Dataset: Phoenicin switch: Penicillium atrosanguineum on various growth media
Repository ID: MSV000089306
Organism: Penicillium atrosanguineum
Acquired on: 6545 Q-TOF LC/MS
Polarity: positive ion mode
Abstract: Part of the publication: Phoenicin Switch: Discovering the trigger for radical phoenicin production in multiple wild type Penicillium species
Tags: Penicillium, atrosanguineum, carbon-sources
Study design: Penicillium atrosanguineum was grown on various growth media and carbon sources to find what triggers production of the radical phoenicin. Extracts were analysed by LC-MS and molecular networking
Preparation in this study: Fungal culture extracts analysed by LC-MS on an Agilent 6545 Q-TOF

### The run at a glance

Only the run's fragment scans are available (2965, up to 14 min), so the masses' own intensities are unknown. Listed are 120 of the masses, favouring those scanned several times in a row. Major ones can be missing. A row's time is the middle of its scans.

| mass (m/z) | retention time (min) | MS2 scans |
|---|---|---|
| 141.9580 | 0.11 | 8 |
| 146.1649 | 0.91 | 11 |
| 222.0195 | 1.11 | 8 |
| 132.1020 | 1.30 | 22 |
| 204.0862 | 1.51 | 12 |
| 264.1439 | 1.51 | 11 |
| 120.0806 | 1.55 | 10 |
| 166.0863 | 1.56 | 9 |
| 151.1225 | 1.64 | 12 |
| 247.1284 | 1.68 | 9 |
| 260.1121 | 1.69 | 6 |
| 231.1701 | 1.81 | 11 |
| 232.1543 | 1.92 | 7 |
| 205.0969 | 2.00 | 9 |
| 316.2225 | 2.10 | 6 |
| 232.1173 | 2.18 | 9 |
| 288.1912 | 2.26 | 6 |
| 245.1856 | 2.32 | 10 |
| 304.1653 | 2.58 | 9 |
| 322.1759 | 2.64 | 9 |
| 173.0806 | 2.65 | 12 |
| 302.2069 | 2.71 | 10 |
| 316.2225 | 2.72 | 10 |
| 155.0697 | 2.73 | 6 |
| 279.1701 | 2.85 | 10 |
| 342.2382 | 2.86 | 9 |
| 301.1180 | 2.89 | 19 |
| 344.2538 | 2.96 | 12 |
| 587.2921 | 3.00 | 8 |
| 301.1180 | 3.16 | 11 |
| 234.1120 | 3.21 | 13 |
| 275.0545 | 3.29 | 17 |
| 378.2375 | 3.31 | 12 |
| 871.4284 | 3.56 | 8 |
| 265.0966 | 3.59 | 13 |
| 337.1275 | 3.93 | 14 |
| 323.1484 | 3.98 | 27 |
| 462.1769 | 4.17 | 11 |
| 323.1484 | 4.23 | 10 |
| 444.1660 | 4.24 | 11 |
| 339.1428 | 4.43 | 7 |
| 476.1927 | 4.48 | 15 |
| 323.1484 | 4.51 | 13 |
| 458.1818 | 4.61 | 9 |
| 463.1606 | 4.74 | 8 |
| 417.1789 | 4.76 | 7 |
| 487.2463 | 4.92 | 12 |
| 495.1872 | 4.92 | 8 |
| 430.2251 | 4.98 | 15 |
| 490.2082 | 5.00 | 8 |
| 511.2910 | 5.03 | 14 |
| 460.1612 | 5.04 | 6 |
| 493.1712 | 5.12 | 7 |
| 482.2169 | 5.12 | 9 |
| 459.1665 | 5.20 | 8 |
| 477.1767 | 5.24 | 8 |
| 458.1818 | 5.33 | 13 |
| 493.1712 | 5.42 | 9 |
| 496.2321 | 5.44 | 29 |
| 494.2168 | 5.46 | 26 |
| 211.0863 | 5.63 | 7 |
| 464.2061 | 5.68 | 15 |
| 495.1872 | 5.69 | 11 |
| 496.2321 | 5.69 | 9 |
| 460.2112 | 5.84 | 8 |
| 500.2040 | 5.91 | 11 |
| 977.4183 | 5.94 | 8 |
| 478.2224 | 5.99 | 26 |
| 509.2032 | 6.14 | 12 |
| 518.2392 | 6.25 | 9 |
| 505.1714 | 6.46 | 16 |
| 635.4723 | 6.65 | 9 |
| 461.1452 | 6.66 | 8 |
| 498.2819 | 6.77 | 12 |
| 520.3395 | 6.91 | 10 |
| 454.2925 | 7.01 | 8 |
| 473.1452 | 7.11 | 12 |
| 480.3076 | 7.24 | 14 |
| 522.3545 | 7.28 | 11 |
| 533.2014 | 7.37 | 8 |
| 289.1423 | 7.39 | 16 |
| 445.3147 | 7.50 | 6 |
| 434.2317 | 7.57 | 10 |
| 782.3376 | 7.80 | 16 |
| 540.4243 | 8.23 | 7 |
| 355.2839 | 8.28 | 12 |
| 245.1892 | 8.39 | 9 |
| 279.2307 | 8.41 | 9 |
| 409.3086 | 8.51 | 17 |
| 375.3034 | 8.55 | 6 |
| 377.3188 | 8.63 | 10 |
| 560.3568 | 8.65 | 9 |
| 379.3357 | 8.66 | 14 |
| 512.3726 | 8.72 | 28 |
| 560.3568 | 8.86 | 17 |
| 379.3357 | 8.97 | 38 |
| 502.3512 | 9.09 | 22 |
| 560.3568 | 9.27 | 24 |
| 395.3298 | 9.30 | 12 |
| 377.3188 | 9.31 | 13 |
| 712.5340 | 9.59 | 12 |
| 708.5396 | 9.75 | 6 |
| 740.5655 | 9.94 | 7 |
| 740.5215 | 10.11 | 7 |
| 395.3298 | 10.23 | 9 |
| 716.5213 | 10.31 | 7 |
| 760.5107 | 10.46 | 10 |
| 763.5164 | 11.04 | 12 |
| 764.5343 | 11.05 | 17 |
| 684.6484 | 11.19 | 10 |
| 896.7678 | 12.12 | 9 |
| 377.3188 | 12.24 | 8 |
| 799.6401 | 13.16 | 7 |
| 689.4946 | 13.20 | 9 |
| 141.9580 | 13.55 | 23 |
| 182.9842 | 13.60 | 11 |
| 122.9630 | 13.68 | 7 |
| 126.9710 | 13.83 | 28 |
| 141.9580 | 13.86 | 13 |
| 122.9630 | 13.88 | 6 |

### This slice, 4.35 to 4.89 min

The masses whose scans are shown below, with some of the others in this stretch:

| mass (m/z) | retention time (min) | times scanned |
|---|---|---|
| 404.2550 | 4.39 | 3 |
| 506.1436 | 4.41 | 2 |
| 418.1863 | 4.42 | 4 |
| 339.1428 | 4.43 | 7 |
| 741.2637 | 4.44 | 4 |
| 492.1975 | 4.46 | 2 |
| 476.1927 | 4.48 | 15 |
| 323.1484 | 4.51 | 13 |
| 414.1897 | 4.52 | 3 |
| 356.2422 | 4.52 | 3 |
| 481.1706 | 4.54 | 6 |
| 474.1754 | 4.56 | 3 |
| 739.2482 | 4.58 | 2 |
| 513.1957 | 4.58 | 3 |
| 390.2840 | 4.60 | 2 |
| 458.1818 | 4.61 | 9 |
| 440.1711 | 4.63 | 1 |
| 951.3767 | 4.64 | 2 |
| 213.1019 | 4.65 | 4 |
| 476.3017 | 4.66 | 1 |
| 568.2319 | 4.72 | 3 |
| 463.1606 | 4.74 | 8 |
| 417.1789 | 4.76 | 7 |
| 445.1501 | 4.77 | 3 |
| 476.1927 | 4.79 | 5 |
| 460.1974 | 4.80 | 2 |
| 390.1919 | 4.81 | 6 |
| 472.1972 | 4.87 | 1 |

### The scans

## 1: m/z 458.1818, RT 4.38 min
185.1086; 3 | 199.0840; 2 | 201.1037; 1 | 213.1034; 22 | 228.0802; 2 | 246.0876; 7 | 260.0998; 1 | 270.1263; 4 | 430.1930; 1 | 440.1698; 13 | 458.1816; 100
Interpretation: Likely formula C25H23N5O4 ([M+H]+, ion C25H24N5O4+).

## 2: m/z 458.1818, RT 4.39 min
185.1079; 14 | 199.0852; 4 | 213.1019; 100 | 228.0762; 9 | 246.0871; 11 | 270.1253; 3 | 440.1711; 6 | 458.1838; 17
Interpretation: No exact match. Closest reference: BRD-K35234321-001-01-9, CC1C(=O)N2c3ccccc3C3(O)CC4C(=O)NC(C)(c5nc6ccccc6c(=O)n54)N1C23 ([M+H]+ 444.1666), shifted by +14.0157 (+CH2). Ion C25H24N5O4+, neutral C25H23N5O4. The scaffold is a hypothesis.
Peak formulas, by exact mass: 185.1079 = C12H13N2+; 213.1019 = C13H13N2O+; 228.0762 = C12H10N3O2+; 246.0871 = C12H12N3O3+; 440.1711 = C25H22N5O3+ (H2O lost); 458.1838 = precursor

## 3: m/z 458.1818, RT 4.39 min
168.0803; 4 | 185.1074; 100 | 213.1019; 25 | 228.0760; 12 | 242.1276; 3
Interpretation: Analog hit: Scequinadoline I | CC(C)C1(O)NC(=O)C(CC2(O)c3ccccc3N3C(=O)C(C)(C)NC32)n2c1nc1ccccc1c2=O | [M+H-H2O]+ | delta -28.0313 | -C2H4. That gives C25H24N5O4+. The link is tentative.
Peak formulas, by exact mass: 168.0803 = C12H10N+; 185.1074 = C12H13N2+; 213.1019 = C13H13N2O+; 228.0760 = C12H10N3O2+

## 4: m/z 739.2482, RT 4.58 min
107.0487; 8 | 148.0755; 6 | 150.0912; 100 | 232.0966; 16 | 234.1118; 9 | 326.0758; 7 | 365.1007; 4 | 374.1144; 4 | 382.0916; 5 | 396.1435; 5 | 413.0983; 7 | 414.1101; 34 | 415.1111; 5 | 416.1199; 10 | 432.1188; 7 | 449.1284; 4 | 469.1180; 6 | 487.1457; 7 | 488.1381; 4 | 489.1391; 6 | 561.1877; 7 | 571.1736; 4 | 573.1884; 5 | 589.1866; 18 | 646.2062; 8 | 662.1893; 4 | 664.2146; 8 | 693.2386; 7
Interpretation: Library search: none. Candidate ion formulas, none certain: C40H39N2O12+ 0.11. Small ions: 150.0912 C9H12NO+.

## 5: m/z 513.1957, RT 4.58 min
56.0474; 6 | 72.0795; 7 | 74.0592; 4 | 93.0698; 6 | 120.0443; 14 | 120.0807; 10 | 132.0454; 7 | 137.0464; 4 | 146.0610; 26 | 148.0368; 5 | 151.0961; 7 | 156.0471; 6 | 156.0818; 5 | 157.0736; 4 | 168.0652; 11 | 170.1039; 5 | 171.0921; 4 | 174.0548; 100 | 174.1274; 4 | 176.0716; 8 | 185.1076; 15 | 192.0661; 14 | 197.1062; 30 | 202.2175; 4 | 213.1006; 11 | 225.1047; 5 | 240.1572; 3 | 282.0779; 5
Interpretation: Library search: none. No confident formula. Small ions: 168.0652 C8H10NO3+, 120.0807 C8H10N+, 93.0698 C7H9+.

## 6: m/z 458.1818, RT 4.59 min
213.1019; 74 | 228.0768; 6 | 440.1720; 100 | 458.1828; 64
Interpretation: Ion formula C25H24N5O4+; adduct and structure open. Likely class: Diazanaphthalenes.
Peak formulas, by exact mass: 213.1019 = C13H13N2O+; 228.0768 = C12H10N3O2+; 440.1720 = C25H22N5O3+ (H2O lost); 458.1828 = precursor

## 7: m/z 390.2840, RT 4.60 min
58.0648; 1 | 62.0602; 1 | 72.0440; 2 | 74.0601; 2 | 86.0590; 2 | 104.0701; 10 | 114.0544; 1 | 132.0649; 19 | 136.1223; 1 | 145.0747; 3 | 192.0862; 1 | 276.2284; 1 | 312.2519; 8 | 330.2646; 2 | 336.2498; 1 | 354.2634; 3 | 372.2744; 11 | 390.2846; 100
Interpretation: Tentative composition C20H40NO6+.
Peak formulas, by exact mass: 58.0648 = C3H8N+; 62.0602 = C2H8NO+; 72.0440 = C3H6NO+; 74.0601 = C3H8NO+; 86.0590 = C4H8NO+; 104.0701 = C4H10NO2+; 114.0544 = C5H8NO2+; 132.0649 = C5H10NO3+; 192.0862 = C7H14NO5+; 312.2519 = C18H34NO3+ (C2H6O3 lost); 330.2646 = C18H36NO4+ (C2H4O2 lost); 354.2634 = C20H36NO4+ (2 H2O lost); 372.2744 = C20H38NO5+ (H2O lost); 390.2846 = precursor
Candidates for C20H39NO6 [M+H]+, with the chance of each: sphingofungin B, CCCCCCC(O)CCCCCCC=CC(O)C(O)C(O)C(N)C(=O)O 0.07; 5-amino-1,2,3,4-tetrahydroxyicosane-6,7-dione, CCCCCCCCCCCCCC(=O)C(=O)C(N)C(O)C(O)C(O)CO 0.03; CCCCCCCCCCCCC1(O)OC(CO)C(O)C(O)C1NC(C)=O 0.03; something else 0.87

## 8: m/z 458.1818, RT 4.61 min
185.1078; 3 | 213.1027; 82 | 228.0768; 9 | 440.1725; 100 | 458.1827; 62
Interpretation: Ion formula C25H24N5O4+; adduct and structure open. Likely class: Diazanaphthalenes.
Peak formulas, by exact mass: 213.1027 = C13H13N2O+; 228.0768 = C12H10N3O2+; 440.1725 = C25H22N5O3+ (H2O lost); 458.1827 = precursor

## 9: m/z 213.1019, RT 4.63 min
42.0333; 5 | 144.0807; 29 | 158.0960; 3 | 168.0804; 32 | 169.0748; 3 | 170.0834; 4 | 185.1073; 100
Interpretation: Ion formula C13H13N2O+; adduct and structure open. May be an in-source fragment.
Peak formulas, by exact mass: 42.0333 = C2H4N+; 144.0807 = C10H10N+ (C3H3NO lost); 168.0804 = C12H10N+ (CH3NO lost); 185.1073 = C12H13N2+ (CO lost)

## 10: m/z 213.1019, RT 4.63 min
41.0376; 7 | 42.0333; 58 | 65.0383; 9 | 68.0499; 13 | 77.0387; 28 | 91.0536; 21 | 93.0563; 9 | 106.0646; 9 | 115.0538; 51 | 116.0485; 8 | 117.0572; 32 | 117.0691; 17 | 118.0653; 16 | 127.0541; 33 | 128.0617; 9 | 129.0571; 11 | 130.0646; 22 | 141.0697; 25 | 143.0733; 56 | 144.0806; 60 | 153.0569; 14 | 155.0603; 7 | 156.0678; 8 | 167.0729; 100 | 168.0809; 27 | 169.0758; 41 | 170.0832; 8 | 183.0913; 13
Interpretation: Ion formula C13H13N2O+; adduct and structure open.
Peak formulas, by exact mass: 41.0376 = C3H5+; 42.0333 = C2H4N+; 65.0383 = C5H5+; 68.0499 = C4H6N+; 77.0387 = C6H5+; 91.0536 = C7H7+; 106.0646 = C7H8N+; 115.0538 = C9H7+ (C4H6N2O lost); 116.0485 = C8H6N+ (C5H7NO lost); 117.0572 = C8H7N+•; 117.0691 = C9H9+ (C4H4N2O lost); 118.0653 = C8H8N+ (C5H5NO lost); 127.0541 = C10H7+ (C3H6N2O lost); 130.0646 = C9H8N+ (C4H5NO lost); 141.0697 = C11H9+ (C2H4N2O lost); 143.0733 = C10H9N+•; 144.0806 = C10H10N+ (C3H3NO lost); 153.0569 = C11H7N+•; 155.0603 = C10H7N2+ (C3H6O lost); 167.0729 = C12H9N+•; 168.0809 = C12H10N+ (CH3NO lost); 169.0758 = C11H9N2+ (C2H4O lost); 183.0913 = C12H11N2+ (CH2O lost)

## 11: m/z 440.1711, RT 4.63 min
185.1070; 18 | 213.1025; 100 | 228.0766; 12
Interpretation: This mass peaks at the same time as that of scan 1, and together they fit one molecule, C25H23N5O4, as [M+H]+ there and [M+H-H2O]+ here. So this ion is probably C25H22N5O3+.
Peak formulas, by exact mass: 185.1070 = C12H13N2+; 213.1025 = C13H13N2O+; 228.0766 = C12H10N3O2+

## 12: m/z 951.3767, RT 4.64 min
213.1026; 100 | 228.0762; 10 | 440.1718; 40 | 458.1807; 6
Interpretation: Likely formula C25H25N5O5 ([2M+H]+, ion C50H51N10O10+). Likely class: Diazanaphthalenes. This ion alone may not settle the call.
Peak formulas, by exact mass: 213.1026 = C13H13N2O+; 228.0762 = C12H10N3O2+

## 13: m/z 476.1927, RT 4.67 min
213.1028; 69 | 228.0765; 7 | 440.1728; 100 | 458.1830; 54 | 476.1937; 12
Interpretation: Likely formula C25H25N5O5 ([M+H]+, ion C25H26N5O5+). Likely class: Diazanaphthalenes.
Peak formulas, by exact mass: 213.1028 = C13H13N2O+; 228.0765 = C12H10N3O2+; 440.1728 = C25H22N5O3+ (2 H2O lost); 458.1830 = C25H24N5O4+ (H2O lost); 476.1937 = precursor
Candidates for C25H25N5O5 [M+H]+, with the chance of each: CC1(C)NC2N(C1=O)c1ccccc1C2(O)CC1C(=O)NC(C)(O)c2nc3ccccc3c(=O)n21 (in silico) 0.19; something else 0.81

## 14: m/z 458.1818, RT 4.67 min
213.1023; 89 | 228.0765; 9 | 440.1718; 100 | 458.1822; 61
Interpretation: Elutes with scan 12, and the two masses fit one molecule, C25H25N5O5, as [2M+H]+ there and [M+H-H2O]+ here. That would make the ion C25H24N5O4+.
Peak formulas, by exact mass: 213.1023 = C13H13N2O+; 228.0765 = C12H10N3O2+; 440.1718 = C25H22N5O3+ (H2O lost); 458.1822 = precursor

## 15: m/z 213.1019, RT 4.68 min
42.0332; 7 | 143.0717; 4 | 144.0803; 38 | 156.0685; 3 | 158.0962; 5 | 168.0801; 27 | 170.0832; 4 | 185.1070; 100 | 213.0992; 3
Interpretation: Ion formula C13H13N2O+; adduct and structure open.
Peak formulas, by exact mass: 42.0332 = C2H4N+; 144.0803 = C10H10N+ (C3H3NO lost); 158.0962 = C11H12N+ (C2HNO lost); 168.0801 = C12H10N+ (CH3NO lost); 185.1070 = C12H13N2+ (CO lost)

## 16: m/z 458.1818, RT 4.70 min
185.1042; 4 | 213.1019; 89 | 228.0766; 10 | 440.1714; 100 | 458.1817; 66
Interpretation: Appears at about the same time as scan 12, and the two masses fit one molecule, C25H25N5O5, as [2M+H]+ there and [M+H-H2O]+ here. So this ion is probably C25H24N5O4+.
Peak formulas, by exact mass: 213.1019 = C13H13N2O+; 228.0766 = C12H10N3O2+; 440.1714 = C25H22N5O3+ (H2O lost); 458.1817 = precursor

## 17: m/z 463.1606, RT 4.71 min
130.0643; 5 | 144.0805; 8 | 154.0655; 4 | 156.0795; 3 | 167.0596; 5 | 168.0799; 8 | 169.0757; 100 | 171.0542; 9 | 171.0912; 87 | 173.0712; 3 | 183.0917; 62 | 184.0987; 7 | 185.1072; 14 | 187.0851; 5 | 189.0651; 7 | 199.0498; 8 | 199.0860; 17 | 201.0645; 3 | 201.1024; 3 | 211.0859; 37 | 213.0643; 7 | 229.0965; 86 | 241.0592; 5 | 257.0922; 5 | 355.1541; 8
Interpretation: Likely formula C24H22N4O6 ([M+H]+, ion C24H23N4O6+).
Peak formulas, by exact mass: 130.0643 = C9H8N+; 144.0805 = C10H10N+; 154.0655 = C11H8N+; 167.0596 = C11H7N2+; 168.0799 = C12H10N+; 169.0757 = C11H9N2+; 171.0542 = C10H7N2O+; 171.0912 = C11H11N2+; 183.0917 = C12H11N2+; 185.1072 = C12H13N2+; 189.0651 = C10H9N2O2+; 199.0498 = C11H7N2O2+; 199.0860 = C12H11N2O+; 211.0859 = C13H11N2O+; 229.0965 = C13H13N2O2+; 257.0922 = C14H13N2O3+

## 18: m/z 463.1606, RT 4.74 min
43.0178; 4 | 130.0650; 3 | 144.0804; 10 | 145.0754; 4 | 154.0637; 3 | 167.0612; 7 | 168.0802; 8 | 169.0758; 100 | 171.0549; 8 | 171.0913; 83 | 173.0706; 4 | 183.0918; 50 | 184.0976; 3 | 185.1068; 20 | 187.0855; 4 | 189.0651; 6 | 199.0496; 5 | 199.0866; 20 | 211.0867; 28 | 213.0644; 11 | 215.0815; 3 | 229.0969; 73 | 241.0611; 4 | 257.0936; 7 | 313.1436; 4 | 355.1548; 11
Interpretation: Likely formula C24H22N4O6 ([M+H]+, ion C24H23N4O6+).
Peak formulas, by exact mass: 43.0178 = C2H3O+; 144.0804 = C10H10N+; 168.0802 = C12H10N+; 169.0758 = C11H9N2+; 171.0549 = C10H7N2O+; 171.0913 = C11H11N2+; 173.0706 = C10H9N2O+; 183.0918 = C12H11N2+; 185.1068 = C12H13N2+; 187.0855 = C11H11N2O+; 189.0651 = C10H9N2O2+; 199.0496 = C11H7N2O2+; 199.0866 = C12H11N2O+; 211.0867 = C13H11N2O+; 229.0969 = C13H13N2O2+; 241.0611 = C13H9N2O3+

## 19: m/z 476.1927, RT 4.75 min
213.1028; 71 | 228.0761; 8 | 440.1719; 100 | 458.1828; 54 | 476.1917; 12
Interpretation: Likely formula C25H25N5O5 ([M+H]+, ion C25H26N5O5+). Likely class: Diazanaphthalenes.
Peak formulas, by exact mass: 213.1028 = C13H13N2O+; 228.0761 = C12H10N3O2+; 440.1719 = C25H22N5O3+ (2 H2O lost); 458.1828 = C25H24N5O4+ (H2O lost); 476.1917 = precursor
Candidates for C25H25N5O5 [M+H]+, with the chance of each: CC1(C)NC2N(C1=O)c1ccccc1C2(O)CC1C(=O)NC(C)(O)c2nc3ccccc3c(=O)n21 (in silico) 0.19; something else 0.81

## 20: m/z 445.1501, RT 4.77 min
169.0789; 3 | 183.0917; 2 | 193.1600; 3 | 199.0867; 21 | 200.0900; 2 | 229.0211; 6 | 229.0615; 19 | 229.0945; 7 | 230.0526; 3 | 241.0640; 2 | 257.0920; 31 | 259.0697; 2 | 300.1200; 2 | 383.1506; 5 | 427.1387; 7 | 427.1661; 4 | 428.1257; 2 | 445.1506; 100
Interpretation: Ion formula C24H21N4O5+; adduct and structure open.
Peak formulas, by exact mass: 183.0917 = C12H11N2+; 199.0867 = C12H11N2O+; 229.0615 = C12H9N2O3+; 257.0920 = C14H13N2O3+; 259.0697 = C13H11N2O4+; 383.1506 = C23H19N4O2+ (CH2O3 lost); 427.1387 = C24H19N4O4+ (H2O lost); 445.1506 = precursor

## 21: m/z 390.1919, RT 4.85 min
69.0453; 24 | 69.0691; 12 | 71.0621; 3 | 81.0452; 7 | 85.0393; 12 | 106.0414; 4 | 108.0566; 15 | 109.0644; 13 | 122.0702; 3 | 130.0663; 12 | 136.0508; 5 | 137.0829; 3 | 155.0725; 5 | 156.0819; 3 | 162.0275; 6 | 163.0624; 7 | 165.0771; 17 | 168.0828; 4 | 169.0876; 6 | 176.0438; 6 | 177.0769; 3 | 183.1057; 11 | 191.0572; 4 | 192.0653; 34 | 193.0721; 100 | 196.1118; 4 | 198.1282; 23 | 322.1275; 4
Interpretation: Level 2: Roquefortine C | C22H23N5O2 | [M+H]+ | C=CC(C)(C)C12CC3C(=O)NC(=Cc4cnc[nH]4)C(=O)N3C1Nc1ccccc12 The spectrum does not separate it from C=CC(C)(C)C12Cc3c(O)nc(Cc4c[nH]cn4)c(=O)n3C1Nc1ccccc12.
Peak formulas, by exact mass: 69.0453 = C3H5N2+; 69.0691 = C5H9+; 81.0452 = C4H5N2+; 85.0393 = C3H5N2O+; 108.0566 = C7H8O+•; 109.0644 = C7H9O+; 122.0702 = C6H8N3+; 136.0508 = C6H6N3O+; 165.0771 = C7H9N4O+; 193.0721 = C8H9N4O2+; 196.1118 = C14H14N+; 198.1282 = C14H16N+

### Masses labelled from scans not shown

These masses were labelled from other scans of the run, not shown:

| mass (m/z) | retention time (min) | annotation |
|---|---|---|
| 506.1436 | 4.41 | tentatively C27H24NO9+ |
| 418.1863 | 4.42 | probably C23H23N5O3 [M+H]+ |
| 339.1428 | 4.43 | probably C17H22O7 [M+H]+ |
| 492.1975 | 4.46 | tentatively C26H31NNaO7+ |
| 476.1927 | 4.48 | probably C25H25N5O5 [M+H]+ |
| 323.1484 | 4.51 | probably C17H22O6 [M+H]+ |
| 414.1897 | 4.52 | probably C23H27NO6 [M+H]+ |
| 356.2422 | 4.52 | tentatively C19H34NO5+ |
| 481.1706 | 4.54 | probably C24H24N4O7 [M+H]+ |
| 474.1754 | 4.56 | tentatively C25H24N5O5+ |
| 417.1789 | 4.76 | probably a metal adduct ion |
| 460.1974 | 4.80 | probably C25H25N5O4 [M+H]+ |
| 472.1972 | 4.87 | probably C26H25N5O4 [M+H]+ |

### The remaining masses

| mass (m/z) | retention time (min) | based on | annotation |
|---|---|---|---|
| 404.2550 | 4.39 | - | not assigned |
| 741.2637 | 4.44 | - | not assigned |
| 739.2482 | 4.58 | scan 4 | not assigned |
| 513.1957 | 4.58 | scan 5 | not assigned |
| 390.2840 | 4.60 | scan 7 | tentatively C20H40NO6+ |
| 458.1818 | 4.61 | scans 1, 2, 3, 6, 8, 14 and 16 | probably C25H23N5O4 [M+H]+ |
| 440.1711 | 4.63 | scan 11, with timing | probably [M+H-H2O]+ of the molecule that gives 458.1818 (C25H23N5O4) |
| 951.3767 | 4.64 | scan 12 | probably C25H25N5O5 [2M+H]+ |
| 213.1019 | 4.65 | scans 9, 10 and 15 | C13H13N2O+ |
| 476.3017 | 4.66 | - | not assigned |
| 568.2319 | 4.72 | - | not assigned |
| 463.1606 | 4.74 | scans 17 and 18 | probably C24H22N4O6 [M+H]+ |
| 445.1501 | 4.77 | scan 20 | C24H21N4O5+ |
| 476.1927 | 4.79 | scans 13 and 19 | probably C25H25N5O5 [M+H]+ |
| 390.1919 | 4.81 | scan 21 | putatively Roquefortine C or an isomer, C22H23N5O2 [M+H]+ |

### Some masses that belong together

- At 4.61 min, 2 masses probably come from one molecule, C25H23N5O4: 458.1818 [M+H]+ and 440.1711 [M+H-H2O]+.